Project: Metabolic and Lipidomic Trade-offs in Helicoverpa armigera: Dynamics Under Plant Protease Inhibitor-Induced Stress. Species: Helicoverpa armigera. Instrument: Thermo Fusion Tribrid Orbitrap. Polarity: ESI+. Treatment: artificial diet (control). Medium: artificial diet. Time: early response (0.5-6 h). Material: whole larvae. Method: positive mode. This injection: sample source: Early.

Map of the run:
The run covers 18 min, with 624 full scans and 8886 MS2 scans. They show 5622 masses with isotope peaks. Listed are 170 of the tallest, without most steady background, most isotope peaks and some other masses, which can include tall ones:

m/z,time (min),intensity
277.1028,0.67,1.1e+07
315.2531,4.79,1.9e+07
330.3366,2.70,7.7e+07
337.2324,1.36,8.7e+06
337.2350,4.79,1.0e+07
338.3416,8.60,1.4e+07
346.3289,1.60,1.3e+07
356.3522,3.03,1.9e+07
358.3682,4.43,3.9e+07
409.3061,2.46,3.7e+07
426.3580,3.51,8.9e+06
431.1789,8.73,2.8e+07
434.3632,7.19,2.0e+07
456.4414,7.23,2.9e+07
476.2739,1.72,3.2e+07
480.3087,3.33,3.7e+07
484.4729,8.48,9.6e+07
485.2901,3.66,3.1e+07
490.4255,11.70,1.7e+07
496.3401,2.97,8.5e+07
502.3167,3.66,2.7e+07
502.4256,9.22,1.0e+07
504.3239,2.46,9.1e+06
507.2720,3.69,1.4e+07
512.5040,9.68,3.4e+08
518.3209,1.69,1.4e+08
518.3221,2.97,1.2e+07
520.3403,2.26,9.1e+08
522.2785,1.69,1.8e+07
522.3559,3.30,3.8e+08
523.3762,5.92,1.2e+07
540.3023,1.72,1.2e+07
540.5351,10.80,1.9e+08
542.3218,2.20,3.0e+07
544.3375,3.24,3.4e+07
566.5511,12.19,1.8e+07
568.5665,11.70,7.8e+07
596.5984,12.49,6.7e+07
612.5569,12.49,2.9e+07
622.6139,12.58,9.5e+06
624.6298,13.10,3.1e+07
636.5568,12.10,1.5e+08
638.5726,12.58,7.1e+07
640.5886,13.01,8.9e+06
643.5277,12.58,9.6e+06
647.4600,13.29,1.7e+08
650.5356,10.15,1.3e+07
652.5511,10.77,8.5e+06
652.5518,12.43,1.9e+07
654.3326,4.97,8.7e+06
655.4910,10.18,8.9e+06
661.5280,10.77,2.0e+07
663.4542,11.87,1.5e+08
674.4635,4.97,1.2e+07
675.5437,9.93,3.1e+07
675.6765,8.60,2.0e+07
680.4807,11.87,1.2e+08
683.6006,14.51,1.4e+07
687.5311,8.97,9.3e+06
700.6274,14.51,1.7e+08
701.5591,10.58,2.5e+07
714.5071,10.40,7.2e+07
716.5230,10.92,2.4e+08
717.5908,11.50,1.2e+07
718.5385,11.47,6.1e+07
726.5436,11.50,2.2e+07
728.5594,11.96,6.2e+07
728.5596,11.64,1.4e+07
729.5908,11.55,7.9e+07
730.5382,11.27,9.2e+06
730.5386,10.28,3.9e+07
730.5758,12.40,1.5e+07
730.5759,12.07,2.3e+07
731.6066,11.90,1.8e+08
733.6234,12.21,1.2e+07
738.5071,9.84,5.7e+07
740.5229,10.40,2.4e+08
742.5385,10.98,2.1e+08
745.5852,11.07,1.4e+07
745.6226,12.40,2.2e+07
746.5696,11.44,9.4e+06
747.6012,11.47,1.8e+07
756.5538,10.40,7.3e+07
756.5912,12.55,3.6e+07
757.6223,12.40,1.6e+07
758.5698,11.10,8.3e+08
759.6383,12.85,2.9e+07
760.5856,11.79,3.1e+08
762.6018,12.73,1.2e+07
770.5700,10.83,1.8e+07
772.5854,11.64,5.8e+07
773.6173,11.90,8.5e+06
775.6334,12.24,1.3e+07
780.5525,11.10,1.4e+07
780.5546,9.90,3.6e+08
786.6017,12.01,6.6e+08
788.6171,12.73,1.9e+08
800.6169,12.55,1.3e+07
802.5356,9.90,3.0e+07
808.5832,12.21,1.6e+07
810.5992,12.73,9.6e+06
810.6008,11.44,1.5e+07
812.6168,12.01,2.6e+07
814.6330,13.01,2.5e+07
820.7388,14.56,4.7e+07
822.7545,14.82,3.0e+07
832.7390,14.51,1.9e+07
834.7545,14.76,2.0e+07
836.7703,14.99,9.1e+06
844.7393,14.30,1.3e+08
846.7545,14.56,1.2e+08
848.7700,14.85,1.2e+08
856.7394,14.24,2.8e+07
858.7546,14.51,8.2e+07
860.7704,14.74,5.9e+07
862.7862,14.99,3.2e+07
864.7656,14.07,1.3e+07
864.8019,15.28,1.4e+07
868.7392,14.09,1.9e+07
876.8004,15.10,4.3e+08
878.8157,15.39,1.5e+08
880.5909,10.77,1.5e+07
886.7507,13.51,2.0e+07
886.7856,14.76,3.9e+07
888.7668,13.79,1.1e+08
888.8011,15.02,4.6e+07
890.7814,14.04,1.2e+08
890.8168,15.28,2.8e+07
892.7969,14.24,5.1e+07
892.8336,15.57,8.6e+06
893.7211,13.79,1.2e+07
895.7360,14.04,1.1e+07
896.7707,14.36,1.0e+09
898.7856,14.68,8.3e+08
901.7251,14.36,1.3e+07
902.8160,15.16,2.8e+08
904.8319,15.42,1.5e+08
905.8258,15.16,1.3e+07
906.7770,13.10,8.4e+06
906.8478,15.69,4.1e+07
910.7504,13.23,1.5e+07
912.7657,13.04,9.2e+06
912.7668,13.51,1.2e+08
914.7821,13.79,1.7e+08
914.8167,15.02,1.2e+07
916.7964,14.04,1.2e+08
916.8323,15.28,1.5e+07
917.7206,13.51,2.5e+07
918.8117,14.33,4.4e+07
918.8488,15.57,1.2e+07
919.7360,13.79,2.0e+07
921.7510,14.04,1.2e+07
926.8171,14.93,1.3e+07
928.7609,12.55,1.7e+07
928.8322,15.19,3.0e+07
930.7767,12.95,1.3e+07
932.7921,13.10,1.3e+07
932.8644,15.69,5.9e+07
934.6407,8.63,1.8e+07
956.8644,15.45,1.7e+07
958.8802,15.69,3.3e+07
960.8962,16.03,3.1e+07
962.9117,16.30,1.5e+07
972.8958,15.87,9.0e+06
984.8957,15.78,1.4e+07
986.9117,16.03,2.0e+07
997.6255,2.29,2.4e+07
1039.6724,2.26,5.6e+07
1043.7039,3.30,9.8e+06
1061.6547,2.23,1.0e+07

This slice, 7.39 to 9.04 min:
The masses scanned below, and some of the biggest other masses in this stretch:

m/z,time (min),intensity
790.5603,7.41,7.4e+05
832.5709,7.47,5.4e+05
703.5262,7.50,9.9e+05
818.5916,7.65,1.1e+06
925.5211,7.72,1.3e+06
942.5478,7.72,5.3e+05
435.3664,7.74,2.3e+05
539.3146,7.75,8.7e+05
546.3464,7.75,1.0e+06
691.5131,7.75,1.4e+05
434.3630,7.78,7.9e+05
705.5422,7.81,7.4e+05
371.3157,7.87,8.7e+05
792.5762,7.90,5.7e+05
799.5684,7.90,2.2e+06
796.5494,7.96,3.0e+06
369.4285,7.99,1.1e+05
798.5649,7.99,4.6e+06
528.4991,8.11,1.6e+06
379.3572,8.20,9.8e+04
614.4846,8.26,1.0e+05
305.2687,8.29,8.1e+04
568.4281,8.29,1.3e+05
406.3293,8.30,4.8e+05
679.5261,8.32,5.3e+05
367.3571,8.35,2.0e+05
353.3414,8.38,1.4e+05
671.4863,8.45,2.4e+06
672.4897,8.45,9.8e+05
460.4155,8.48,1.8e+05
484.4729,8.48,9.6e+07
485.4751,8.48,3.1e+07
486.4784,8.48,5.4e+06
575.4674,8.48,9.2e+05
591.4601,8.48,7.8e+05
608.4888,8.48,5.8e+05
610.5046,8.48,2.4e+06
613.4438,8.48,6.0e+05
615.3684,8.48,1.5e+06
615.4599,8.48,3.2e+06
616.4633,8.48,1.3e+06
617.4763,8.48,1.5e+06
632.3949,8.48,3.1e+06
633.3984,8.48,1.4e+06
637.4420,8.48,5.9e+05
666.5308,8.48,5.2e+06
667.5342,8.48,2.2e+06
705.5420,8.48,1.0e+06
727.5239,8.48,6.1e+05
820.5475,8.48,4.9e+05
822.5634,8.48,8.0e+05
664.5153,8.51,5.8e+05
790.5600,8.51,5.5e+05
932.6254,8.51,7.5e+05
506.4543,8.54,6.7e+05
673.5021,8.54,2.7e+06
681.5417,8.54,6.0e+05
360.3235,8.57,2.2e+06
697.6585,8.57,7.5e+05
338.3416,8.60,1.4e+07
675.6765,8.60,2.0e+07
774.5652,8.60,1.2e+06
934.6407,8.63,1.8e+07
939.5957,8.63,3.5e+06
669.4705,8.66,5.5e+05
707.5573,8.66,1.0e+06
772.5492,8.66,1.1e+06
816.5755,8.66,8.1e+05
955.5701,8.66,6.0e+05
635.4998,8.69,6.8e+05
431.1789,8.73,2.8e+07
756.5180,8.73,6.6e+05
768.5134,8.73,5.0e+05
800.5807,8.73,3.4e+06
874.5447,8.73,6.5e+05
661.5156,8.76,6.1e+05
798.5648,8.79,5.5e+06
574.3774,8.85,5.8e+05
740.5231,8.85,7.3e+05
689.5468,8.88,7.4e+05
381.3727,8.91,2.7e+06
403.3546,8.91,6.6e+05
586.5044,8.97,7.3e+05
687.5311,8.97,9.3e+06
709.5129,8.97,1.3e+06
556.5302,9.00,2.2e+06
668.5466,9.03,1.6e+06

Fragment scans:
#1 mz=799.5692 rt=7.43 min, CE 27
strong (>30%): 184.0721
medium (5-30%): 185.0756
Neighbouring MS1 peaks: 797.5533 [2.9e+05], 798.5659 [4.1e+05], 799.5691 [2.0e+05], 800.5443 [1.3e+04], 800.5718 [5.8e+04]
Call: Likely the lipid PC 36:4;O (C44H80NO9P, [M+H]+). What was isolated is the M+1 isotope of that ion. Confidence 0.75.

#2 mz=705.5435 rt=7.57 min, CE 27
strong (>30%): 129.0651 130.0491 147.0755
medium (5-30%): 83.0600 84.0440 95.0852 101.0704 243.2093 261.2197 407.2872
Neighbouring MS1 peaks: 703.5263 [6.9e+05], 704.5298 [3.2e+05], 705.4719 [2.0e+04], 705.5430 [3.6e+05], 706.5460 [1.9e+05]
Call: Small ions: 147.0755 C5H11N2O3+, 130.0491 C5H8NO3+, 129.0651 C5H9N2O2+, 101.0704 C4H9N2O+, 95.0852 C7H11+, 84.0440 C4H6NO+, 83.0600 C4H7N2+. Formula: undetermined. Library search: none.

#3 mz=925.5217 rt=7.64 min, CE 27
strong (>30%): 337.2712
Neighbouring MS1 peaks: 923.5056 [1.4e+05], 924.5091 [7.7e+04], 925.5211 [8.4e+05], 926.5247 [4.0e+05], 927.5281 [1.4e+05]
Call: Likely DLCL 36:4, CCCCCC=CC=CCCCCCCCCC(=O)OCC(O)COP(=O)(O)OCC(O)COP(=O)(O)OCC(O)COC(=O)CCCCCCCCC=CC=CCCCCC or a close isomer (C45H82O15P2, [M+H]+). Confidence 0.74. Likely class: Glycerophospholipids.
Candidates for C45H82O15P2 [M+H]+, with the chance of each:
- DLCL 36:4, CCCCCC=CC=CCCCCCCCCC(=O)OCC(O)COP(=O)(O)OCC(O)COP(=O)(O)OCC(O)COC(=O)CCCCCCCCC=CC=CCCCCC: 0.40
- not listed: 0.60
Fragment ions:
- 337.2712 = C21H37O3+

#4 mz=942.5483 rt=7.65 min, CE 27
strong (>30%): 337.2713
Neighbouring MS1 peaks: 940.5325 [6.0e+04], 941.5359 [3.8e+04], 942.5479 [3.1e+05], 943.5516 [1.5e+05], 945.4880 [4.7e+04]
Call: Comes out with scan 3, and together they fit one molecule, C45H82O15P2, as [M+H]+ there and [M+NH4]+ here. So this ion is probably C45H86NO15P2+.
Fragment ions:
- 337.2713 = C21H37O3+

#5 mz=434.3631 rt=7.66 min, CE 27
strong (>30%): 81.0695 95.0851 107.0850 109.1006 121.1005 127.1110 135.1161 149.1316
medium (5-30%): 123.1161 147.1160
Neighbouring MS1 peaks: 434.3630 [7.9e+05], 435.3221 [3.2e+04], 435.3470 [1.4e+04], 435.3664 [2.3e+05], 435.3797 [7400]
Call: Ion C27H48NO3+, likely [M+NH4]+ of C27H44O3; structure open. Confidence 0.75. Likely class: Prenol lipids.
Candidates for C27H44O3 [M+NH4]+, with the chance of each:
- Secalciferol, C=C1CCC(O)CC1=CC=C1CCCC2(C)C1CCC2C(C)CCC(O)C(C)(C)O: 0.11
- not listed: 0.89
Fragment ions:
- 81.0695 = C6H9+
- 95.0851 = C7H11+
- 107.0850 = C8H11+
- 109.1006 = C8H13+
- 121.1005 = C9H13+
- 123.1161 = C9H15+
- 127.1110 = C8H15O+
- 135.1161 = C10H15+
- 147.1160 = C11H15+
- 149.1316 = C11H17+

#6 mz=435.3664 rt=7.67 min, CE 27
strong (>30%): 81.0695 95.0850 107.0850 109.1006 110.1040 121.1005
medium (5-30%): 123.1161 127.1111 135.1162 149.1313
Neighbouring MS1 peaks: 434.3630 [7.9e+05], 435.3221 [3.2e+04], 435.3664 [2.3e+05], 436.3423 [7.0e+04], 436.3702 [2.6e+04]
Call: Ion C27H48NO3+, likely [M+NH4]+ of C27H44O3; structure open. What was isolated is the M+1 isotope of that ion. Confidence 0.88.

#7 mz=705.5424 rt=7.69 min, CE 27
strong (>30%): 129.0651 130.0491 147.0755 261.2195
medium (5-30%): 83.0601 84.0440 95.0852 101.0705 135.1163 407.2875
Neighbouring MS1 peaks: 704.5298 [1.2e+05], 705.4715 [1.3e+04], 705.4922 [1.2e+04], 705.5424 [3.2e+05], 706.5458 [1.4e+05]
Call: Small ions: 147.0755 C5H11N2O3+, 135.1163 C10H15+, 130.0491 C5H8NO3+, 129.0651 C5H9N2O2+, 101.0705 C4H9N2O+, 95.0852 C7H11+, 84.0440 C4H6NO+, 83.0601 C4H7N2+. Formula: undetermined. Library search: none.

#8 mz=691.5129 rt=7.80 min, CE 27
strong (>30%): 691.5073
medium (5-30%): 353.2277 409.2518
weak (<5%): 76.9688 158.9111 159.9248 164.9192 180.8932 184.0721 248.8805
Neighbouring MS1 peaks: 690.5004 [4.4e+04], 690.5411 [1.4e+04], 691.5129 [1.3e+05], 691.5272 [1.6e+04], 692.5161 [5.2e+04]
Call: Tentative composition C39H72NaO8+. This ion alone may not settle the call.

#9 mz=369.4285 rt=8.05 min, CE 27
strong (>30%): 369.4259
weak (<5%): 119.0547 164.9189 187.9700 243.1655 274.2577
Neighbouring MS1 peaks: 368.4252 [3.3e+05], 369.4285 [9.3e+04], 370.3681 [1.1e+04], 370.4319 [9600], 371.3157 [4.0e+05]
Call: Tentative composition C25H54N+. What was isolated is the M+1 isotope of that ion.

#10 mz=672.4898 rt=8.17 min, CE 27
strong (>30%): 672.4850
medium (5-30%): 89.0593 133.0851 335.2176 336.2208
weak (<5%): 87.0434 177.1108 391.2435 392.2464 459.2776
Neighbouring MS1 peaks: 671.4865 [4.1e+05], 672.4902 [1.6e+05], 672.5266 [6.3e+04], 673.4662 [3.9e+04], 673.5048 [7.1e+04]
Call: Tentative composition C33H70NO12+. The call may need more than this one scan. Confidence 0.80.
Fragment ions:
- 87.0434 = C4H7O2+
- 89.0593 = C4H9O2+
- 133.0851 = C6H13O3+
- 177.1108 = C8H17O4+
- 459.2776 = C20H43O11+
- 672.4850 = precursor

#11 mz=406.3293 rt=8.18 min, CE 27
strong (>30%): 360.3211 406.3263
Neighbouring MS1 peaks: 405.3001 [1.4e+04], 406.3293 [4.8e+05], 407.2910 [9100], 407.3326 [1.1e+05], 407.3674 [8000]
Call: Tentative composition C23H45NNaO3+. This scan alone may not settle the call. Confidence 0.84.
Candidates for C23H45NO3 [M+Na]+, with the chance of each:
- Serinolamide A, CCCCCCCCCCCCCC=CCCC(=O)N(C)C(CO)COC: 0.11
- 11-(dodecanoylamino)undecanoic acid, CCCCCCCCCCCC(=O)NCCCCCCCCCCC(=O)O: 0.03
- not listed: 0.86
Fragment ions:
- 360.3211 = C22H43NNaO+ loss of CH2O2
- 406.3263 = precursor

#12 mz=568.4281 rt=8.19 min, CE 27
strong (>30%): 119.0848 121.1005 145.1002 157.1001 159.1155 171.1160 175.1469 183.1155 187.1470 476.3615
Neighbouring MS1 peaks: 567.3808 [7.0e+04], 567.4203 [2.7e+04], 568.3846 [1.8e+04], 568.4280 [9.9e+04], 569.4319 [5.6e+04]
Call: Small ions: 171.1160 C13H15+, 159.1155 C12H15+, 157.1001 C12H13+, 145.1002 C11H13+, 121.1005 C9H13+, 119.0848 C9H11+. Ranked ion formulas (unconfirmed): C36H59NO2P+ 0.25. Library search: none.

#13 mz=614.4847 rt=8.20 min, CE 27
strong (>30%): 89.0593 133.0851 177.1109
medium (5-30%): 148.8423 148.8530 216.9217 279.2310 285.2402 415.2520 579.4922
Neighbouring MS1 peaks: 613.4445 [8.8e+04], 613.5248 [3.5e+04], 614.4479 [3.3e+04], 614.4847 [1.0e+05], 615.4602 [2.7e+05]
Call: Tentative composition C31H68NO10+. Confidence 0.56.
Candidates for C31H64O10 [M+NH4]+, with the chance of each:
- CCCCCCCCCCCCCOCCOCCOCCOCCOCCOCCOCCOCCOCCO: 0.15
- not listed: 0.85
Fragment ions:
- 89.0593 = C4H9O2+
- 133.0851 = C6H13O3+
- 177.1109 = C8H17O4+
- 279.2310 = C18H31O2+
- 285.2402 = C17H33O3+
- 415.2520 = C18H39O10+

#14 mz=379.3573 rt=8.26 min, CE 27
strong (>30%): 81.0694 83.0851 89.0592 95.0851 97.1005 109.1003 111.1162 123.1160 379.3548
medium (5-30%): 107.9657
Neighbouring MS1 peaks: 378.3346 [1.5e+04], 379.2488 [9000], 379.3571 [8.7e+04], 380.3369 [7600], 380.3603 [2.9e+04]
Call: The ion is C25H47O2+. Confidence 0.98.
Fragment ions:
- 81.0694 = C6H9+
- 83.0851 = C6H11+
- 95.0851 = C7H11+
- 97.1005 = C7H13+
- 109.1003 = C8H13+
- 111.1162 = C8H15+
- 123.1160 = C9H15+
- 379.3548 = precursor

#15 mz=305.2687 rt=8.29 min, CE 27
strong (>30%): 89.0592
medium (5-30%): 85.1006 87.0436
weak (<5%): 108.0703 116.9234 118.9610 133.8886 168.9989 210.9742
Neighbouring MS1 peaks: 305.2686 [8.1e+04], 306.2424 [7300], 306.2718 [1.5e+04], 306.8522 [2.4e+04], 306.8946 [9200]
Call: Ion C17H37O4+, likely [M+H]+ of C17H36O4; structure open. Confidence 0.94. Likely class: Organooxygen compounds.
Candidates for C17H36O4 [M+H]+, with the chance of each:
- CCCCCCCCCCOCCOCCOCC(C)O (in silico): 0.17
- CCCCCCCCCCOCCOCCOCCCO (in silico): 0.03
- not listed: 0.80
Fragment ions:
- 85.1006 = C6H13+
- 87.0436 = C4H7O2+

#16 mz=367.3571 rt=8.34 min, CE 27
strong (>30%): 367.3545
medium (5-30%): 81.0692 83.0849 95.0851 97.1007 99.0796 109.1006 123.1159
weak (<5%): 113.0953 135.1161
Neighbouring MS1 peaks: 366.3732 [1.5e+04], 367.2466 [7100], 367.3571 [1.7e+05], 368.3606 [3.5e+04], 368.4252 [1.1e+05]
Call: The ion is C24H47O2+. Confidence 1.00.
Fragment ions:
- 81.0692 = C6H9+
- 83.0849 = C6H11+
- 95.0851 = C7H11+
- 97.1007 = C7H13+
- 99.0796 = C6H11O+
- 109.1006 = C8H13+
- 113.0953 = C7H13O+
- 123.1159 = C9H15+
- 135.1161 = C10H15+
- 367.3545 = precursor

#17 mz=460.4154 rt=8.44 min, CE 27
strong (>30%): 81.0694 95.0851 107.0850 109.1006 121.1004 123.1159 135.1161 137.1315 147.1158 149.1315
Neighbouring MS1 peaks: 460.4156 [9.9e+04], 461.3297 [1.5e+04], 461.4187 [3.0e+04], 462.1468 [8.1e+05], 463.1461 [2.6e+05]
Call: Ion C30H54NO2+, likely [M+NH4]+ of C30H50O2; structure open. Confidence 0.94. Likely class: Prenol lipids.
Candidates for C30H50O2 [M+NH4]+, with the chance of each:
- diepoxysqualene, CC(=CCCC=C(C)CCC=C(C)CCC1OC1(C)C)CCC=C(C)CCC1OC1(C)C: 0.20
- CC(=CCCC=C(C)CCC1OC1(C)C)CCC=C(C)CCC=C(C)CCC1OC1(C)C: 0.03
- not listed: 0.77
Fragment ions:
- 81.0694 = C6H9+
- 95.0851 = C7H11+
- 107.0850 = C8H11+
- 109.1006 = C8H13+
- 121.1004 = C9H13+
- 123.1159 = C9H15+
- 135.1161 = C10H15+
- 137.1315 = C10H17+
- 147.1158 = C11H15+
- 149.1315 = C11H17+

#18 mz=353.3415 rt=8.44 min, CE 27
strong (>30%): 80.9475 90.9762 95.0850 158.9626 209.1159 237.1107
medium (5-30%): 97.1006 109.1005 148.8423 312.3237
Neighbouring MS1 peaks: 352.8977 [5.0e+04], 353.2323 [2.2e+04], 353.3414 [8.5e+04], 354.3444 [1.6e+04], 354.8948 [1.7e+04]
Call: Tentative composition C23H45O2+. The call may need more than this one scan. Much of the strong signal is not assigned to this ion.

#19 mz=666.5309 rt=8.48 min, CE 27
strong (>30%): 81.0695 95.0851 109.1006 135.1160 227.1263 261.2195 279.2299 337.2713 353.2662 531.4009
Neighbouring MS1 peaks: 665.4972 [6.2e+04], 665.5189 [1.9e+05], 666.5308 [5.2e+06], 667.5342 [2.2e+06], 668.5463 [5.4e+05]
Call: The ion is C39H72NO7+. Confidence 0.95. Likely class: Glycerolipids.
Fragment ions:
- 81.0695 = C6H9+
- 95.0851 = C7H11+
- 109.1006 = C8H13+
- 135.1160 = C10H15+
- 227.1263 = C12H19O4+
- 261.2195 = C18H29O+
- 279.2299 = C18H31O2+
- 337.2713 = C21H37O3+
- 353.2662 = C21H37O4+

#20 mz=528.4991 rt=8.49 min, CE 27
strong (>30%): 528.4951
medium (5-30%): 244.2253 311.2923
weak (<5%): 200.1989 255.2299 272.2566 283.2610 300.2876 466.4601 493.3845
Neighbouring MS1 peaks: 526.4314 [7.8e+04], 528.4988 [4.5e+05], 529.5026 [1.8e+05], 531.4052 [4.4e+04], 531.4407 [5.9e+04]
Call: Tentative composition C32H66NO4+. The call may need more than this one scan. Confidence 0.81.
Fragment ions:
- 200.1989 = C12H26NO+
- 244.2253 = C14H30NO2+
- 255.2299 = C16H31O2+
- 272.2566 = C16H34NO2+
- 283.2610 = C18H35O2+
- 300.2876 = C18H38NO2+
- 311.2923 = C20H39O2+
- 466.4601 = C30H60NO2+ loss of C2H6O2
- 528.4951 = precursor

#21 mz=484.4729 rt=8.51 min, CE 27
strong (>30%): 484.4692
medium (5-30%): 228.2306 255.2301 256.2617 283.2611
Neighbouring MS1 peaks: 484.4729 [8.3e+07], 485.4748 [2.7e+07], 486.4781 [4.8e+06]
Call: Tentative composition C30H62NO3+. Confidence 0.75.
Fragment ions:
- 228.2306 = C14H30NO+
- 255.2301 = C16H31O2+
- 256.2617 = C16H34NO+
- 283.2611 = C18H35O2+
- 484.4692 = precursor

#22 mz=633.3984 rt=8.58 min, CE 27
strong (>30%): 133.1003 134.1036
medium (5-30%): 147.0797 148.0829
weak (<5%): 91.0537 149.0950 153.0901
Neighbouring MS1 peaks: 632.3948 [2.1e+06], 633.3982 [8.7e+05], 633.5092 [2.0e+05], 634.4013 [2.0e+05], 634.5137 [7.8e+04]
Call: Small ions: 133.1003 C10H13+. Ranked ion formulas (unconfirmed): C30H58N4O8P+ 0.22. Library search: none.

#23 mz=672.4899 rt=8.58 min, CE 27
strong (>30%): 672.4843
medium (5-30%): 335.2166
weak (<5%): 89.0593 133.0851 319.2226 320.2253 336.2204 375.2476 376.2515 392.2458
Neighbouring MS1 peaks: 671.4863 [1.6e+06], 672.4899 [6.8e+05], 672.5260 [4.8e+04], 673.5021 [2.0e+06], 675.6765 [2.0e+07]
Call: Small ions: 133.0851 C6H13O3+, 89.0593 C4H9O2+. Formula: undetermined. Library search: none.

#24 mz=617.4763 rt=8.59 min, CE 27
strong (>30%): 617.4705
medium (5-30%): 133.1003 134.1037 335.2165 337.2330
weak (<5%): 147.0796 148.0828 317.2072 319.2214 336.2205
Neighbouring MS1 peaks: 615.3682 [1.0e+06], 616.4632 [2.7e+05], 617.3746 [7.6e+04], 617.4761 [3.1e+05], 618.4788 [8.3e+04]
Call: Ion C36H66NaO6+, likely [M+Na]+ of C36H66O6; structure open. Confidence 0.84. Likely class: Fatty Acyls. This scan alone may not settle the call.
Fragment ions:
- 133.1003 = C10H13+
- 147.0796 = C10H11O+
- 317.2072 = C18H30NaO3+
- 319.2214 = C18H32NaO3+
- 335.2165 = C18H32NaO4+
- 337.2330 = C18H34NaO4+
- 617.4705 = precursor

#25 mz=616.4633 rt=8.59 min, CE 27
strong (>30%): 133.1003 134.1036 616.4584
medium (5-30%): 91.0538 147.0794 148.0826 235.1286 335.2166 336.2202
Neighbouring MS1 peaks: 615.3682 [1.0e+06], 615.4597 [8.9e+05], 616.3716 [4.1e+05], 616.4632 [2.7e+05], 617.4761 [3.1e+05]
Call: Ion C36H64NaO6+, likely [M+Na]+ of C36H64O6; structure open. Confidence 0.89. Likely class: Fatty Acyls. What was isolated is the M+1 isotope of that ion. The spectrum may be mixed.

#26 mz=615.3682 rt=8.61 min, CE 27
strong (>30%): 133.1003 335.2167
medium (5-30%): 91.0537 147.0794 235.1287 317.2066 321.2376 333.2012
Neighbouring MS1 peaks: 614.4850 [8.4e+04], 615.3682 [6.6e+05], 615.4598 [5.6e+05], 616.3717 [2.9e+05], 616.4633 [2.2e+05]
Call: Small ions: 133.1003 C10H13+, 91.0537 C7H7+. Formula: undetermined. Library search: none.

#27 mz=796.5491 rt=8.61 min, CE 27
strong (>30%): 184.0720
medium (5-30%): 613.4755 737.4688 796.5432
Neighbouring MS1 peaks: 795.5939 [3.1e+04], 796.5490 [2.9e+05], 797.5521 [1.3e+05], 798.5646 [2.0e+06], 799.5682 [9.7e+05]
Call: Tentative composition C42H80NNaO9P+. This ion alone may not settle the call. Confidence 0.51.
Fragment ions:
- 737.4688 = C39H71NaO9P+ loss of C3H9N
- 796.5432 = precursor

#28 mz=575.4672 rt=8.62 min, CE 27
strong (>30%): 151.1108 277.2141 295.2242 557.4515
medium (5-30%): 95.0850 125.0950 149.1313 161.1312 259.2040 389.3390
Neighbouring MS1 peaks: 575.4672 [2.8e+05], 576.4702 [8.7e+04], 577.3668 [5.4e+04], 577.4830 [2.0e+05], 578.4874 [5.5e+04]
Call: Tentative composition C36H63O5+. This scan alone may not settle the call. Confidence 0.76.
Fragment ions:
- 95.0850 = C7H11+
- 125.0950 = C8H13O+
- 149.1313 = C11H17+
- 151.1108 = C10H15O+
- 161.1312 = C12H17+
- 259.2040 = C18H27O+
- 277.2141 = C18H29O2+
- 295.2242 = C18H31O3+
- 389.3390 = C26H45O2+
- 557.4515 = C36H61O4+ loss of H2O

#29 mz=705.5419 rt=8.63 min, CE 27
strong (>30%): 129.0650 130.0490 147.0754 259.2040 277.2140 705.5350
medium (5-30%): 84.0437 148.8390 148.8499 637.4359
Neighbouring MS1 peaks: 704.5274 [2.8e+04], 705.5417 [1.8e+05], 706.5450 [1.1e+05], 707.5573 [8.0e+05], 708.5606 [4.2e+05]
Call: Small ions: 147.0754 C5H11N2O3+, 130.0490 C5H8NO3+, 129.0650 C5H9N2O2+, 84.0437 C4H6NO+. Formula: undetermined. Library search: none.

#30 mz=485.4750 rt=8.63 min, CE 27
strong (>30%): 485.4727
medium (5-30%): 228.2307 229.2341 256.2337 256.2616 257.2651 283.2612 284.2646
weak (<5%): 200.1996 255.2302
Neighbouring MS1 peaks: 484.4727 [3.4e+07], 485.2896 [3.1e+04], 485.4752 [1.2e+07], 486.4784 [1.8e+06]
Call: Tentative composition C30H62NO3+. What was isolated is the M+1 isotope of that ion.

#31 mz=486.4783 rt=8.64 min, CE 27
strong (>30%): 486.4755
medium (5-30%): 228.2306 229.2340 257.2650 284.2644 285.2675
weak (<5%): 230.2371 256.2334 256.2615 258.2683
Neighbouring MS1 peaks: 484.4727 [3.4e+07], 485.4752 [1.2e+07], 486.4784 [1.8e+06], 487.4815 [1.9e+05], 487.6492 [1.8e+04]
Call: Tentative composition C30H62NO3+. What was isolated is the M+2 isotope of that ion.

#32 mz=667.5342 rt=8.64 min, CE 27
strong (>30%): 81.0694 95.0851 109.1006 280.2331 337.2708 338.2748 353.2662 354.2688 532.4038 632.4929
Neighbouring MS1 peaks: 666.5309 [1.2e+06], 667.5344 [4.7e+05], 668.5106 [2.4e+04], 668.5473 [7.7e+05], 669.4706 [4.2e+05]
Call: Tentative composition C39H72NO7+. What was isolated is the M+1 isotope of that ion. Confidence 0.86.

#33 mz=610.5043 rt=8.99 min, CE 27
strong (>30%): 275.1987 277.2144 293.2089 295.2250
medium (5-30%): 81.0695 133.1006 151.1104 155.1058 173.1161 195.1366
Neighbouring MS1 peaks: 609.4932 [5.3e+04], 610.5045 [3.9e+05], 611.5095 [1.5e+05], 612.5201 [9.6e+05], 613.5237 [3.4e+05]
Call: Formula only (level 4): C36H64O6, [M+NH4]+.
Fragment ions:
- 81.0695 = C6H9+
- 133.1006 = C10H13+
- 151.1104 = C10H15O+
- 155.1058 = C9H15O2+
- 173.1161 = C9H17O3+
- 195.1366 = C12H19O2+
- 275.1987 = C18H27O2+
- 277.2144 = C18H29O2+
- 293.2089 = C18H29O3+
- 295.2250 = C18H31O3+

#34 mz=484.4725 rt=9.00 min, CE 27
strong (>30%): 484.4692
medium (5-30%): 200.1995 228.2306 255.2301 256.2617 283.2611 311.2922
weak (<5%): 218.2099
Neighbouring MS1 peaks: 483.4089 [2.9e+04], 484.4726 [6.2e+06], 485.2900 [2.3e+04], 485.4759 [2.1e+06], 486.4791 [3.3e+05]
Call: Best formula C30H61NO3 as [M+H]+; not identified further.
Fragment ions:
- 200.1995 = C12H26NO+
- 218.2099 = C12H28NO2+
- 228.2306 = C14H30NO+
- 255.2301 = C16H31O2+
- 256.2617 = C16H34NO+
- 283.2611 = C18H35O2+
- 311.2922 = C20H39O2+
- 484.4692 = precursor

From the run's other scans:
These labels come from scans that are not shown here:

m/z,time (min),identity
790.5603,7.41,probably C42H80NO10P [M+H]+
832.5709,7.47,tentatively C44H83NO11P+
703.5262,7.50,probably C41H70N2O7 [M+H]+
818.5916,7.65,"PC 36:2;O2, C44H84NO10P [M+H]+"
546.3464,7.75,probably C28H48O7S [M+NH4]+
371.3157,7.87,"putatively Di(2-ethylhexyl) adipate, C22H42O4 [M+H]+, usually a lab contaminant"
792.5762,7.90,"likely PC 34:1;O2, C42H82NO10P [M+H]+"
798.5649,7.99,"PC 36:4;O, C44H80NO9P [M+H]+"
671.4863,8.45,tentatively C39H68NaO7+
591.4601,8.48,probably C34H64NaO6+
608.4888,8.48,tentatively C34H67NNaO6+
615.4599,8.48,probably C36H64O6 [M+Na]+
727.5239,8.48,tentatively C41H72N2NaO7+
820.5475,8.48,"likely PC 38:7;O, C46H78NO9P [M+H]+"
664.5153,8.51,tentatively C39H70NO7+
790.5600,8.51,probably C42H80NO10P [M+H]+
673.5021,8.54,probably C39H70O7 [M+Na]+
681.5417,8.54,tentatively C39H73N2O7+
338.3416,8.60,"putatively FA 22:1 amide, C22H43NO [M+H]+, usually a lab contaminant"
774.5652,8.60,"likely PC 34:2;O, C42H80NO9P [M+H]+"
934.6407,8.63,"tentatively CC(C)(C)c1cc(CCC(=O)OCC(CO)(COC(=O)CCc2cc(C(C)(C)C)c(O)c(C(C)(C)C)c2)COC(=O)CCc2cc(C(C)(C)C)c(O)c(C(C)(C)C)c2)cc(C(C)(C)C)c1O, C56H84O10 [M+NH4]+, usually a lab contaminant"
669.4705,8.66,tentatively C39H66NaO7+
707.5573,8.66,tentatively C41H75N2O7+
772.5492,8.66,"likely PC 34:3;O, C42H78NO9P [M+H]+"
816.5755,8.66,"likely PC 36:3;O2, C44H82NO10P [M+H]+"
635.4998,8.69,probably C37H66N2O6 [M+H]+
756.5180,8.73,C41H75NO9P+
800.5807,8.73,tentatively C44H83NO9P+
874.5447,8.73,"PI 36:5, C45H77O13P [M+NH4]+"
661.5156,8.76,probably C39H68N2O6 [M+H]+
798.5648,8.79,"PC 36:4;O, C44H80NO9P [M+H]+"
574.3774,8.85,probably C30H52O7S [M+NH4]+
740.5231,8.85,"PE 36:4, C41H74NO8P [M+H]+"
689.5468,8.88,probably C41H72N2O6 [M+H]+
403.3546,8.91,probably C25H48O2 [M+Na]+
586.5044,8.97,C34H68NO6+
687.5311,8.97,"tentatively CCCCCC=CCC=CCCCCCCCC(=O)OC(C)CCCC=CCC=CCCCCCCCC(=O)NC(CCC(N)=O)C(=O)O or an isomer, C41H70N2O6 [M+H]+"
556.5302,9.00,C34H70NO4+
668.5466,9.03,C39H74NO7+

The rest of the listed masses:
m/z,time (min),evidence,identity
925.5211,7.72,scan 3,"likely DLCL 36:4 or an isomer, C45H82O15P2 [M+H]+"
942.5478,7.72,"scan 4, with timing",probably [M+NH4]+ of the molecule that gives 925.5211 (likely DLCL 36:4 or an isomer)
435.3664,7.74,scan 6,perhaps an isotope peak of C27H48NO3+
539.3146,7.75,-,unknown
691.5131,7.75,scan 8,tentatively C39H72NaO8+
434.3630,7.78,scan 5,probably C27H44O3 [M+NH4]+
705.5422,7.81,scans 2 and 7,unknown
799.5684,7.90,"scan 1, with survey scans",probably an isotope peak of 798.5649
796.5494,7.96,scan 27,tentatively C42H80NNaO9P+
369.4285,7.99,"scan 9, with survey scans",probably an isotope peak of 368.4252
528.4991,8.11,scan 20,tentatively C32H66NO4+
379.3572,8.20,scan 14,C25H47O2+
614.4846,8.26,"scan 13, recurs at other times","tentatively C31H68NO10+ (perhaps background, or a peak's tail)"
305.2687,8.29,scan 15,probably C17H36O4 [M+H]+
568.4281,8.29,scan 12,unknown
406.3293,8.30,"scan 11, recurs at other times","tentatively C23H45NNaO3+ (perhaps background, or a peak's tail)"
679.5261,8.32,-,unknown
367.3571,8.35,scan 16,C24H47O2+
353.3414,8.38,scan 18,tentatively C23H45O2+ (the spectrum may be mixed)
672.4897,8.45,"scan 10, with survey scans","probably an isotope peak of 671.4863, and not the ion that its scan alone suggests"
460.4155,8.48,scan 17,probably C30H50O2 [M+NH4]+
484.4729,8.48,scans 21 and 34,probably C30H61NO3 [M+H]+
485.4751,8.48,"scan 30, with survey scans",probably an isotope peak of 484.4729
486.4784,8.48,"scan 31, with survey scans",probably an isotope peak of 484.4729
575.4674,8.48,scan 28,tentatively C36H63O5+
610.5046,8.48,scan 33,probably C36H64O6 [M+NH4]+
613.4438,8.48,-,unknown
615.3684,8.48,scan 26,unknown
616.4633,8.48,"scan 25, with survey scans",probably an isotope peak of 615.4599
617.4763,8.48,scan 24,probably C36H66O6 [M+Na]+
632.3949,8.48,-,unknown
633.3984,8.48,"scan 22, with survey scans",probably an isotope peak of 632.3949
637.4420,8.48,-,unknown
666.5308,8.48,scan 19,C39H72NO7+
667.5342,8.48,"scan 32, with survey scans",probably an isotope peak of 666.5308
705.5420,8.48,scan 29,unknown
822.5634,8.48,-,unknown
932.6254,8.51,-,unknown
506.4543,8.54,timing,probably [M+Na]+ of the molecule that gives 484.4729 (C30H61NO3)
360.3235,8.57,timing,"probably [M+Na]+ of the molecule that gives 338.3416 (putatively FA 22:1 amide), usually a lab contaminant"
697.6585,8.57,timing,"probably [2M+Na]+ of the molecule that gives 338.3416 (putatively FA 22:1 amide), usually a lab contaminant"
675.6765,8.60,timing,"probably [2M+H]+ of the molecule that gives 338.3416 (putatively FA 22:1 amide), usually a lab contaminant"
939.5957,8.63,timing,"probably [M+Na]+ of the molecule that gives 934.6407 (C56H84O10), usually a lab contaminant"
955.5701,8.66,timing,"probably [M+K]+ of the molecule that gives 934.6407 (C56H84O10), usually a lab contaminant"
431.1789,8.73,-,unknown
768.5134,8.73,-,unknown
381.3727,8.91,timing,probably [M+H]+ of the molecule that gives 403.3546 (C25H48O2)
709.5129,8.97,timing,probably [M+Na]+ of the molecule that gives 687.5311 (C41H70N2O6)

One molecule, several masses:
- At 7.72 min, 2 masses probably come from one molecule, likely DLCL 36:4 or an isomer (C45H82O15P2): 925.5211 [M+H]+ and 942.5478 [M+NH4]+.
- At 8.48 min, 2 masses probably come from one molecule, C30H61NO3: 484.4729 [M+H]+ and 506.4543 [M+Na]+.
- At 8.60 min, 4 masses probably come from one molecule, putatively FA 22:1 amide (C22H43NO), usually a lab contaminant: 338.3416 [M+H]+, 360.3235 [M+Na]+, 675.6765 [2M+H]+ and 697.6585 [2M+Na]+.
- At 8.63 min, 3 masses probably come from one molecule, tentatively CC(C)(C)c1cc(CCC(=O)OCC(CO)(COC(=O)CCc2cc(C(C)(C)C)c(O)c(C(C)(C)C)c2)COC(=O)CCc2cc(C(C)(C)C)c(O)c(C(C)(C)C)c2)cc(C(C)(C)C)c1O (C56H84O10), usually a lab contaminant: 934.6407 [M+NH4]+, 939.5957 [M+Na]+ and 955.5701 [M+K]+.
- At 8.91 min, 2 masses probably come from one molecule, C25H48O2: 403.3546 [M+Na]+ and 381.3727 [M+H]+.
- At 8.97 min, 2 masses probably come from one molecule, tentatively CCCCCC=CCC=CCCCCCCCC(=O)OC(C)CCCC=CCC=CCCCCCCCC(=O)NC(CCC(N)=O)C(=O)O or an isomer (C41H70N2O6): 687.5311 [M+H]+ and 709.5129 [M+Na]+.